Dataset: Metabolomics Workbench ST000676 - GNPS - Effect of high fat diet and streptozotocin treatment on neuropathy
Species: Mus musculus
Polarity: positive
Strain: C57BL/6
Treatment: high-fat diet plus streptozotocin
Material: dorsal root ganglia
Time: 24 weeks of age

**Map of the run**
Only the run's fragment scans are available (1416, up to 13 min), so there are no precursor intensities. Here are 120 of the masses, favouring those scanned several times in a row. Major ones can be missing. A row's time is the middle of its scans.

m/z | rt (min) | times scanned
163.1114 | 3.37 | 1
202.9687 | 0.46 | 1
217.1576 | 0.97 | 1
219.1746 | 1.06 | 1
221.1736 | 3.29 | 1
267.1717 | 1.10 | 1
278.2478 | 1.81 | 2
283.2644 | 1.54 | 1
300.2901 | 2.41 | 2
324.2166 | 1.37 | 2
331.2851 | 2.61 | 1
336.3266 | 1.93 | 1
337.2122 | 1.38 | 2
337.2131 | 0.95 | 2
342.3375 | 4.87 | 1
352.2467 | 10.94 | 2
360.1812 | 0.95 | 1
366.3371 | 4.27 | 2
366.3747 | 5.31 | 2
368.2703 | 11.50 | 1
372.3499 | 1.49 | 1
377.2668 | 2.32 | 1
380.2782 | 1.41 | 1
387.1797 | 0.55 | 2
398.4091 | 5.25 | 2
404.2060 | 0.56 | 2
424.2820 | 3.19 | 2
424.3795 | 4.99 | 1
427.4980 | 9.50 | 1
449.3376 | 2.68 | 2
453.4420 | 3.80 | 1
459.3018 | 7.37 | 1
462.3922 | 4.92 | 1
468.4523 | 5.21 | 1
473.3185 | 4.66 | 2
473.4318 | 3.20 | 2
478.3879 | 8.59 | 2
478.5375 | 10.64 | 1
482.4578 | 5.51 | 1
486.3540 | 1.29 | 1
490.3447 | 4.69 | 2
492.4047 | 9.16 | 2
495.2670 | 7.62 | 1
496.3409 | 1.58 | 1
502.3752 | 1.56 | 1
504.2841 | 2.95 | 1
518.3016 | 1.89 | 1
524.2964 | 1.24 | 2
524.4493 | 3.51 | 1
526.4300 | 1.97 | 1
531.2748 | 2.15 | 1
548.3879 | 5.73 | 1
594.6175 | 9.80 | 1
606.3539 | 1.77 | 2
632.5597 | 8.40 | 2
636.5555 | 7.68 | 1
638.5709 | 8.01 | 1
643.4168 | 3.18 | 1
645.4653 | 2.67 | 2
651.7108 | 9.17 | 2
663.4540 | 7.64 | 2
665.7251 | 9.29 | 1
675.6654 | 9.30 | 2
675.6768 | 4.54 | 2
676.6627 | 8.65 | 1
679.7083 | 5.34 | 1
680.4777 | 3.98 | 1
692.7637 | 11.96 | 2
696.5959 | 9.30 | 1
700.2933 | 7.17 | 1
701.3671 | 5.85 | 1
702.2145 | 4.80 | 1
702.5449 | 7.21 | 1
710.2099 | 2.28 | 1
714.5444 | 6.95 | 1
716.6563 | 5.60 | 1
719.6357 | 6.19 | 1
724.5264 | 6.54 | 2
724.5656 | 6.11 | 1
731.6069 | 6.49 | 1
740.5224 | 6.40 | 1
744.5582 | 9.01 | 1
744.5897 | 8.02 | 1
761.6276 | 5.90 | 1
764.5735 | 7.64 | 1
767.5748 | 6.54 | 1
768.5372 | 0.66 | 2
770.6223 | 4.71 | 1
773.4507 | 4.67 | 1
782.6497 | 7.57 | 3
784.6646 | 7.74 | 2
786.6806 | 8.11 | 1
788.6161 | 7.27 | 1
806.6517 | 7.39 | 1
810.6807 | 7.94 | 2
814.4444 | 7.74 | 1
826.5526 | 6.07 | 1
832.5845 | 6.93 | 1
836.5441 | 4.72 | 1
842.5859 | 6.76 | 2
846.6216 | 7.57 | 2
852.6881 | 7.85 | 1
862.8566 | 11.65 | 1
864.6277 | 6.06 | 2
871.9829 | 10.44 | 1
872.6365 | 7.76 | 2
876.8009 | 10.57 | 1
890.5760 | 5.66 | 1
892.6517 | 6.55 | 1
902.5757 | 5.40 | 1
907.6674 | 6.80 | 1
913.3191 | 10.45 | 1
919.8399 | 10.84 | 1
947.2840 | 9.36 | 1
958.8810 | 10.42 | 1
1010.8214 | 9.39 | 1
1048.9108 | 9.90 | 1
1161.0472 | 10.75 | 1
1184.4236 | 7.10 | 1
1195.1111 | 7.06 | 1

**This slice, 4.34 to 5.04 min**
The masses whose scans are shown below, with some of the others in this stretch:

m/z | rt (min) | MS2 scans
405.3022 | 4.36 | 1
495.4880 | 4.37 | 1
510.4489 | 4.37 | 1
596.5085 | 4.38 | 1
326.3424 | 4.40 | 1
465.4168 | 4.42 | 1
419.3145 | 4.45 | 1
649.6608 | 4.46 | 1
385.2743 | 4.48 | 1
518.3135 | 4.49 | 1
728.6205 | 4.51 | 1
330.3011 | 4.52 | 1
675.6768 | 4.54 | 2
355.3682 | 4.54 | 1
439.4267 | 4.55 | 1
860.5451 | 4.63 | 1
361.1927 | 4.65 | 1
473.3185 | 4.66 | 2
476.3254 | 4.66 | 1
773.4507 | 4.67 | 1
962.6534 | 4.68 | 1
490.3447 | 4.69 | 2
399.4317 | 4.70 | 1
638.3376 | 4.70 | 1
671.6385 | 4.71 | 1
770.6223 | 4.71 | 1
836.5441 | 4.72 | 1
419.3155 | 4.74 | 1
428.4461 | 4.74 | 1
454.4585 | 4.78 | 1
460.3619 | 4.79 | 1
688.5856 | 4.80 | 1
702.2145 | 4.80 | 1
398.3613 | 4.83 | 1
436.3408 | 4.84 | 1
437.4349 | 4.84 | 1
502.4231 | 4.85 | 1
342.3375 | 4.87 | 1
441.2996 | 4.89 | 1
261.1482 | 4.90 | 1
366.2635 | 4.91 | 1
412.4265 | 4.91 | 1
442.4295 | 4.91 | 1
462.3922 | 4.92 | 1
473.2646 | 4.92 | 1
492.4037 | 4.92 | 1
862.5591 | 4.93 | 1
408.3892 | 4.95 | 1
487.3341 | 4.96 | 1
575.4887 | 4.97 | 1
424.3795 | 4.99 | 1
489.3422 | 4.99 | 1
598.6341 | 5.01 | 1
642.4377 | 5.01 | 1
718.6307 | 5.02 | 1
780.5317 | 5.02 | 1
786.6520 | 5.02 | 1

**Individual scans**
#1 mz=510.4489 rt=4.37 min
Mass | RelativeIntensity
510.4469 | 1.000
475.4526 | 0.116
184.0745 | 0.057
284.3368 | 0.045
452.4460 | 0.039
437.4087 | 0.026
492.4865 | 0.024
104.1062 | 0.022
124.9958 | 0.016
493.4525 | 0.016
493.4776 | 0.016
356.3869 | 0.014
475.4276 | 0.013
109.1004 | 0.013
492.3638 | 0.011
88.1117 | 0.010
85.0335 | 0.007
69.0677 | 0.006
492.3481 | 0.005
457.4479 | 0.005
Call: Low-mass fragments fit 104.1062 C5H14NO+, 88.1117 C5H14N+.

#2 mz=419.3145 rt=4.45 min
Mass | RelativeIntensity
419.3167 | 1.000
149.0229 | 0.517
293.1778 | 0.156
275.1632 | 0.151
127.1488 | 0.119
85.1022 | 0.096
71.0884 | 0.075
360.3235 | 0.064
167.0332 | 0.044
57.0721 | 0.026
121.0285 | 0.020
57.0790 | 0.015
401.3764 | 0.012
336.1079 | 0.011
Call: Likely Diisononyl phthalate, CC(C)CCCCCCOC(=O)c1ccccc1C(=O)OCCCCCCC(C)C or a close isomer (C26H42O4, [M+H]+).
Annotated peaks: 85.1022 C6H13+ | 127.1488 C9H19+ | 149.0229 C8H5O3+ | 167.0332 C8H7O4+ | 275.1632 C17H23O3+ (loss of C9H20O) | 419.3167 C26H43O4+ (precursor)

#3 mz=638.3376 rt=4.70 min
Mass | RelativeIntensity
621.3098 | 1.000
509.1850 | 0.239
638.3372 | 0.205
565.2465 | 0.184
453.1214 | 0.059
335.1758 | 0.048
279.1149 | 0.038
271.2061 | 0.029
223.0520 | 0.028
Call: Tentative composition C33H54NO7P2+.
Structure candidates for C33H50O7P2 [M+NH4]+, most likely first: 39% CC(C)(C)c1ccc(OP2OCC3(CO2)COP(=O)(Oc2ccc(C(C)(C)C)cc2C(C)(C)C)OC3)c(C(C)(C)C)c1 | 61% not listed
Annotated peaks: 453.1214 C21H27O7P2+ (loss of C12H27N) | 509.1850 C25H35O7P2+ (loss of C8H19N) | 565.2465 C29H43O7P2+ (loss of C4H11N) | 621.3098 C33H51O7P2+ (loss of NH3) | 638.3372 C33H54NO7P2+ (precursor)

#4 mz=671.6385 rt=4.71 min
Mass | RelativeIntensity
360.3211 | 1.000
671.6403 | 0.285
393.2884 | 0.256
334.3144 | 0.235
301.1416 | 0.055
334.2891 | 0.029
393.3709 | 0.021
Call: Tentative composition C42H84N2NaO2+. Another ion of the same compound would help confirm this.

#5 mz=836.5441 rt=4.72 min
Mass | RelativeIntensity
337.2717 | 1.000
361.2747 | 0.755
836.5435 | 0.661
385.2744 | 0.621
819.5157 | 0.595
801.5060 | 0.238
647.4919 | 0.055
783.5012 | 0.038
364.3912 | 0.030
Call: Ion formula C46H79NO10P+; adduct and structure open. Likely class: Glycerophospholipids.
Annotated peaks: 361.2747 C23H37O3+ | 801.5060 C46H74O9P+ (loss of H2O + NH3) | 819.5157 C46H76O10P+ (loss of NH3) | 836.5435 C46H79NO10P+ (precursor)

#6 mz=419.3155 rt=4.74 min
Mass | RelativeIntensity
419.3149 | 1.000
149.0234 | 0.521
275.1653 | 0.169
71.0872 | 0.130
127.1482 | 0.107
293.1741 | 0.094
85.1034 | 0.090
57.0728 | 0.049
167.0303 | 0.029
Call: Likely Diisononyl phthalate, CC(C)CCCCCCOC(=O)c1ccccc1C(=O)OCCCCCCC(C)C or a close isomer (C26H42O4, [M+H]+). Likely class: Benzene and substituted derivatives.
Annotated peaks: 127.1482 C9H19+ | 149.0234 C8H5O3+ | 275.1653 C17H23O3+ (loss of C9H20O) | 293.1741 C17H25O4+ (loss of C9H18) | 419.3149 C26H43O4+ (precursor)

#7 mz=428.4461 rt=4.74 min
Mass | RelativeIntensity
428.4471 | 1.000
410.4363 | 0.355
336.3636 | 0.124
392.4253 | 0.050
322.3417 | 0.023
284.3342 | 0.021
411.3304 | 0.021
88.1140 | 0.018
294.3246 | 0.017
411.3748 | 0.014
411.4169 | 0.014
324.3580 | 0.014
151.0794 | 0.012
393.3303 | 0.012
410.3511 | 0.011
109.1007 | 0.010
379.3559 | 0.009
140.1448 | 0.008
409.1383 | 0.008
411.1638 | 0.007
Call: Precursor loses H2O to 410.4363, 2 H2O to 392.4253. Formula candidates: C27H58NO2+, score 0.81. If right, neutral C27H57NO2, [M+H]+. Under C27H58NO2+: fragment formulas: 410.4363 C27H56NO+, 392.4253 C27H54N+.

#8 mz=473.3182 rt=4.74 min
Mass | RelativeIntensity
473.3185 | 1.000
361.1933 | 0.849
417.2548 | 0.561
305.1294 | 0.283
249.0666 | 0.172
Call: Tentative composition C29H46O3P+. Likely class: Benzene and substituted derivatives.
Annotated peaks: 249.0666 C13H14O3P+ | 305.1294 C17H22O3P+ (loss of C12H24) | 361.1933 C21H30O3P+ (loss of C8H16) | 417.2548 C25H38O3P+ (loss of C4H8) | 473.3185 C29H46O3P+ (precursor)

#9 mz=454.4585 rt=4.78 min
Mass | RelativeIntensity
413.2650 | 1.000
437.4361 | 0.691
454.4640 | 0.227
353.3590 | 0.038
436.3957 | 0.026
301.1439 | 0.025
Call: Tentative composition C29H60NO2+. Much of the strong signal is not assigned to this ion.

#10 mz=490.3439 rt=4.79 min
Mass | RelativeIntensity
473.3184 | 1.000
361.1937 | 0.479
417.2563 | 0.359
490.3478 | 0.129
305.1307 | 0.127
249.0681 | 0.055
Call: Tentative composition C29H49NO3P+.
Annotated peaks: 249.0681 C13H14O3P+ | 305.1307 C17H22O3P+ (loss of C12H27N) | 361.1937 C21H30O3P+ (loss of C8H19N) | 417.2563 C25H38O3P+ (loss of C4H11N) | 473.3184 C29H46O3P+ (loss of NH3) | 490.3478 C29H49NO3P+ (precursor)

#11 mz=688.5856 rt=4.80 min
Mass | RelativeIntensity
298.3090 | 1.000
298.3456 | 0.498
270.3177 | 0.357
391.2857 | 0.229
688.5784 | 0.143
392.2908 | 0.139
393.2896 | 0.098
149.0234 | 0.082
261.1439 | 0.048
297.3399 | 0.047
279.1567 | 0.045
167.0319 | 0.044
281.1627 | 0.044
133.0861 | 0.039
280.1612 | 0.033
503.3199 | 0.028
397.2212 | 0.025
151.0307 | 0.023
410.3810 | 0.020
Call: Formula candidates: C43H78NO5+, score 0.66. If right, neutral C43H74O5, [M+NH4]+. Under C43H78NO5+: fragments: 391.2857 C24H39O4+, 298.3456 C20H44N+, 298.3090 C19H40NO+, 149.0234 C8H5O3+.

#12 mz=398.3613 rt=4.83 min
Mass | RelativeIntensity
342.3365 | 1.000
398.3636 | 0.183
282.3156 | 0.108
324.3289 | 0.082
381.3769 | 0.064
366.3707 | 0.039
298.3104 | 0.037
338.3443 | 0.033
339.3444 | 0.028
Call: Ion C24H48NO3+, likely [M+H]+ of C24H47NO3; structure open.
Annotated peaks: 282.3156 C19H40N+ (loss of C5H8O3) | 342.3365 C21H44NO2+ (loss of C3H4O) | 398.3636 C24H48NO3+ (precursor)

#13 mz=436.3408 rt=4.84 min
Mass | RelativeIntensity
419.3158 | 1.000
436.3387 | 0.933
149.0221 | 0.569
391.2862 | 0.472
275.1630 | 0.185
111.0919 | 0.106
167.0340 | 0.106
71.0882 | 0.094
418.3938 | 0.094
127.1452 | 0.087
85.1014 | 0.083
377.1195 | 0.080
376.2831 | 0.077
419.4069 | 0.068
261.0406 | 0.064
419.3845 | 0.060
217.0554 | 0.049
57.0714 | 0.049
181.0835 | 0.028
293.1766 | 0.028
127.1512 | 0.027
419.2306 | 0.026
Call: Precursor loses NH3 to 419.3158. Low-mass fragments fit 111.0919 C6H11N2+, 85.1014 C6H13+.

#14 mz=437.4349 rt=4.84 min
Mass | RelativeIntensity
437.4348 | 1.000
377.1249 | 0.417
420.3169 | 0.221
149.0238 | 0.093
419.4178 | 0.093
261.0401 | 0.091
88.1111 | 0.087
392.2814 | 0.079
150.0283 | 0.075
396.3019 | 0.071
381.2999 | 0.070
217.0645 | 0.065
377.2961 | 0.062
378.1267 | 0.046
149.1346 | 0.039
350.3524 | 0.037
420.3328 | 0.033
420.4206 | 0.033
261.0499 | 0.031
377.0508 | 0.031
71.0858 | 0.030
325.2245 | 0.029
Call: Tentative composition C29H57O2+. Another ion of the same compound would help confirm this.

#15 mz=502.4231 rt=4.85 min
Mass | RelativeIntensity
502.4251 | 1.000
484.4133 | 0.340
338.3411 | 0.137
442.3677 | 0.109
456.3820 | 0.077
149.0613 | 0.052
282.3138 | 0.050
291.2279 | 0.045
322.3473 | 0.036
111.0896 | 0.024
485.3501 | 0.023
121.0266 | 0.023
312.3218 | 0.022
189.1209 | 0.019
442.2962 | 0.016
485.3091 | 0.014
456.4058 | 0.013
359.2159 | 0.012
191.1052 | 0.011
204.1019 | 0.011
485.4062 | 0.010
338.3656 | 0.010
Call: Tentative composition C32H56NO3+. A better scan would help confirm this.
Structure candidates for C32H55NO3 [M+H]+, most likely first: 15% CCCCN(C)C(=O)CCCCCCCC1CC2CC(=O)CCC2(C)C2CCC3(C)C(O)CCC3C12 | 85% not listed
Annotated peaks: 322.3473 C22H44N+ (loss of C10H12O3) | 338.3411 C22H44NO+ (loss of C10H12O2) | 442.3677 C29H48NO2+ (loss of C3H8O) | 456.3820 C30H50NO2+ (loss of C2H6O) | 484.4133 C32H54NO2+ (loss of H2O) | 502.4251 C32H56NO3+ (precursor)

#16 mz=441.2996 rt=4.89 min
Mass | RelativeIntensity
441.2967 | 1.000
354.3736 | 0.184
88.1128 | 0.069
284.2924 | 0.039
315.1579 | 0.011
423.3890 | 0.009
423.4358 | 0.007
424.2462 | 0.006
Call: Tentative composition C26H42NaO4+. Another ion of the same compound would help confirm this.

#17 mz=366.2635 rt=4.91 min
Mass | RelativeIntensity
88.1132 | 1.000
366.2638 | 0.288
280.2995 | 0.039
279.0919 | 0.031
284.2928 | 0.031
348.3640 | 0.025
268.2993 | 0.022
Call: Tentative composition C21H36NO4+. A better scan would help confirm this.
Annotated peaks: 88.1132 C5H14N+ | 366.2638 C21H36NO4+ (precursor)

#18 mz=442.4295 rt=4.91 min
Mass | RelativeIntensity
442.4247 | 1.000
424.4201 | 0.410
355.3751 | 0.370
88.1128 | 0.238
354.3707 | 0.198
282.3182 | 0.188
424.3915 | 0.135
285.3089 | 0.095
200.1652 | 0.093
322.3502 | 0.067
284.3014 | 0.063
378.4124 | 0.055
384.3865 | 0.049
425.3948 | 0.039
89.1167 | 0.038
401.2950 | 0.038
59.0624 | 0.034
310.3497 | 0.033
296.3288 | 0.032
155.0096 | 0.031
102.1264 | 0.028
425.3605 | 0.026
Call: Precursor loses H2O to 424.4201, CH2O2 + H2O to 378.4124. Low-mass fragments fit 88.1128 C5H14N+.

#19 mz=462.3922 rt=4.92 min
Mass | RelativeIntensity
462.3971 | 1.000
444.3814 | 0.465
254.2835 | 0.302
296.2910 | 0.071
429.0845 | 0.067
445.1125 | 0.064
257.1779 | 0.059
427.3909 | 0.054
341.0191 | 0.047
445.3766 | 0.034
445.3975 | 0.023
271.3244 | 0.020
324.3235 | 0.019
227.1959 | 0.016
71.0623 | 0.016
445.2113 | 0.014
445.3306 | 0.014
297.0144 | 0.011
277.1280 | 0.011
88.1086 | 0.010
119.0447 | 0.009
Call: Tentative composition C29H52NO3+. A better scan would help confirm this.
Annotated peaks: 254.2835 C17H36N+ | 444.3814 C29H50NO2+ (loss of H2O) | 462.3971 C29H52NO3+ (precursor)

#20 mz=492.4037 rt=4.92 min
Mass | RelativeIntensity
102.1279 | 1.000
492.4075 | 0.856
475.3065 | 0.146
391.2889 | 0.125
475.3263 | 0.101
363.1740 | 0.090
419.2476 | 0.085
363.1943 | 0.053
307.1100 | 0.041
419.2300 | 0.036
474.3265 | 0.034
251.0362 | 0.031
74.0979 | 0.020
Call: Tentative composition C30H54NO4+. A better scan would help confirm this.

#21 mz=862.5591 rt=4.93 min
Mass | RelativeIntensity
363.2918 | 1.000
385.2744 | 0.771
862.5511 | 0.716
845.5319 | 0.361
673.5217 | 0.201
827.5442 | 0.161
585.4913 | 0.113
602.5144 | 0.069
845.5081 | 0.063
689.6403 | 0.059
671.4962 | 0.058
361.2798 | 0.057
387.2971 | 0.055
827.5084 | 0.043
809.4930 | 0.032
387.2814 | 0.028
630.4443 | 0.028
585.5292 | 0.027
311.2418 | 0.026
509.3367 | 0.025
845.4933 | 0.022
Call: Precursor loses NH3 to 845.5319. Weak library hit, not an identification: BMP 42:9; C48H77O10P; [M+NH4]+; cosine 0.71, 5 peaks.

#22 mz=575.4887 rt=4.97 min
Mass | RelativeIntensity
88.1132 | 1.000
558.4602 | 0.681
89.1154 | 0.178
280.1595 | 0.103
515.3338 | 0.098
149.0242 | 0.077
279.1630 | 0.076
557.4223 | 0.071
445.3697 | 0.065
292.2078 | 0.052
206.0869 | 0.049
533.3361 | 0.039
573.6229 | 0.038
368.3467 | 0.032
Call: Formula candidates: C34H63N4O3+, score 0.86. Under C34H63N4O3+: assigned ions: 558.4602 C34H60N3O3+, 445.3697 C29H49O3+, 292.2078 C21H26N+, 149.0242 C8H5O3+, 88.1132 C5H14N+.

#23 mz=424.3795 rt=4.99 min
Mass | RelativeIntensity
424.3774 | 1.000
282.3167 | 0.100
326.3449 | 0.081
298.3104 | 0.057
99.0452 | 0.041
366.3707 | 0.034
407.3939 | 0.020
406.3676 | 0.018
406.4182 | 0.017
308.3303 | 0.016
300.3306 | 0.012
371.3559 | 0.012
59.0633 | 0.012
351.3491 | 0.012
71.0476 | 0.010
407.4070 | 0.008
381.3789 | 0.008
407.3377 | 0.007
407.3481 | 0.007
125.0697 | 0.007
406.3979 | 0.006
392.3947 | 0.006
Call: Tentative composition C26H50NO3+. A better scan would help confirm this.
Annotated peaks: 99.0452 C5H7O2+ | 282.3167 C19H40N+ (loss of C7H10O3) | 298.3104 C19H40NO+ (loss of C7H10O2) | 308.3303 C21H42N+ (loss of C5H8O3) | 371.3559 C26H45N+• | 406.3676 C26H48NO2+ (loss of H2O) | 424.3774 C26H50NO3+ (precursor)

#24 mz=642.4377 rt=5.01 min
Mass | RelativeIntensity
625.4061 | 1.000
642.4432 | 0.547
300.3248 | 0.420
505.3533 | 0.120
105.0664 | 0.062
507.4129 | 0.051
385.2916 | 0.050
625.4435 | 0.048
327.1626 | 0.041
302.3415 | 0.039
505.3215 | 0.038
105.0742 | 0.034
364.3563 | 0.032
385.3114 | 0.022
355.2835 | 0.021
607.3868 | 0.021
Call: Tentative composition C37H61N3O4P+. A better scan would help confirm this.

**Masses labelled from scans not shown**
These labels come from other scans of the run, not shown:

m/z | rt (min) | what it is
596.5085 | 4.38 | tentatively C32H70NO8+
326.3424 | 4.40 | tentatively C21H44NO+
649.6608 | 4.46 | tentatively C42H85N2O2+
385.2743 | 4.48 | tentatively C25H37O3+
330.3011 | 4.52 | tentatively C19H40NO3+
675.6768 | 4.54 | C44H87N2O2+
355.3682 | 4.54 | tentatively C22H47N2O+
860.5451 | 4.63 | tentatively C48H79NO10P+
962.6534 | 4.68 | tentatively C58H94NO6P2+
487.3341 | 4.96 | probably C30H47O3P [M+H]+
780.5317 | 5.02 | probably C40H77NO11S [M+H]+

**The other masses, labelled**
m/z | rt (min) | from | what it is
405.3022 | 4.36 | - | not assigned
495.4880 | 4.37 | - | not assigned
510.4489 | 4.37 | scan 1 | not assigned
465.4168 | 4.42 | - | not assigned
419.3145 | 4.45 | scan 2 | likely Diisononyl phthalate or an isomer, C26H42O4 [M+H]+, usually a lab contaminant
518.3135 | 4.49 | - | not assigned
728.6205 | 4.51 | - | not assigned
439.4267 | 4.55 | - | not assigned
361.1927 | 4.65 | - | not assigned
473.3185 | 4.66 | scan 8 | tentatively C29H46O3P+
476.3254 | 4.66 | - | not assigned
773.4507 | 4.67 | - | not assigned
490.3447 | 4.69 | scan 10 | tentatively C29H49NO3P+
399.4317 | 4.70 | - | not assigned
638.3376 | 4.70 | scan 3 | tentatively C33H54NO7P2+
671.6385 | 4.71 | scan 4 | tentatively C42H84N2NaO2+
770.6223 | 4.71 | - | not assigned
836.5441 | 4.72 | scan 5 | C46H79NO10P+
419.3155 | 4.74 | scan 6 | likely Diisononyl phthalate or an isomer, C26H42O4 [M+H]+, usually a lab contaminant
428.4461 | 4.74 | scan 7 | not assigned
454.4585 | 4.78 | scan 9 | tentatively C29H60NO2+ (the spectrum may be mixed)
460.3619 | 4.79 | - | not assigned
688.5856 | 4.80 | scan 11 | not assigned
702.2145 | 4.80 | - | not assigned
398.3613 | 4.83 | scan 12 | probably C24H47NO3 [M+H]+
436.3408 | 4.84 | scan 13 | not assigned
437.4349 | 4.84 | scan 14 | tentatively C29H57O2+
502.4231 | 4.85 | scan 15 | tentatively C32H56NO3+
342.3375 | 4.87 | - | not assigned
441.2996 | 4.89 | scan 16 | tentatively C26H42NaO4+
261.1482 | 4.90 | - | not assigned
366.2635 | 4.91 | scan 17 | tentatively C21H36NO4+
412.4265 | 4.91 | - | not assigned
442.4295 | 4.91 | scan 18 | not assigned
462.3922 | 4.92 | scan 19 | tentatively C29H52NO3+
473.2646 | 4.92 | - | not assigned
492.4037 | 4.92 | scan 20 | tentatively C30H54NO4+
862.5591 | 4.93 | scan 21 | not assigned
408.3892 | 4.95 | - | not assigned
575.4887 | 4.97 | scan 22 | not assigned
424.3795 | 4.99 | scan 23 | tentatively C26H50NO3+
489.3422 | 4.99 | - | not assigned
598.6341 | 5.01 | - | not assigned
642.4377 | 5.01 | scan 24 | tentatively C37H61N3O4P+
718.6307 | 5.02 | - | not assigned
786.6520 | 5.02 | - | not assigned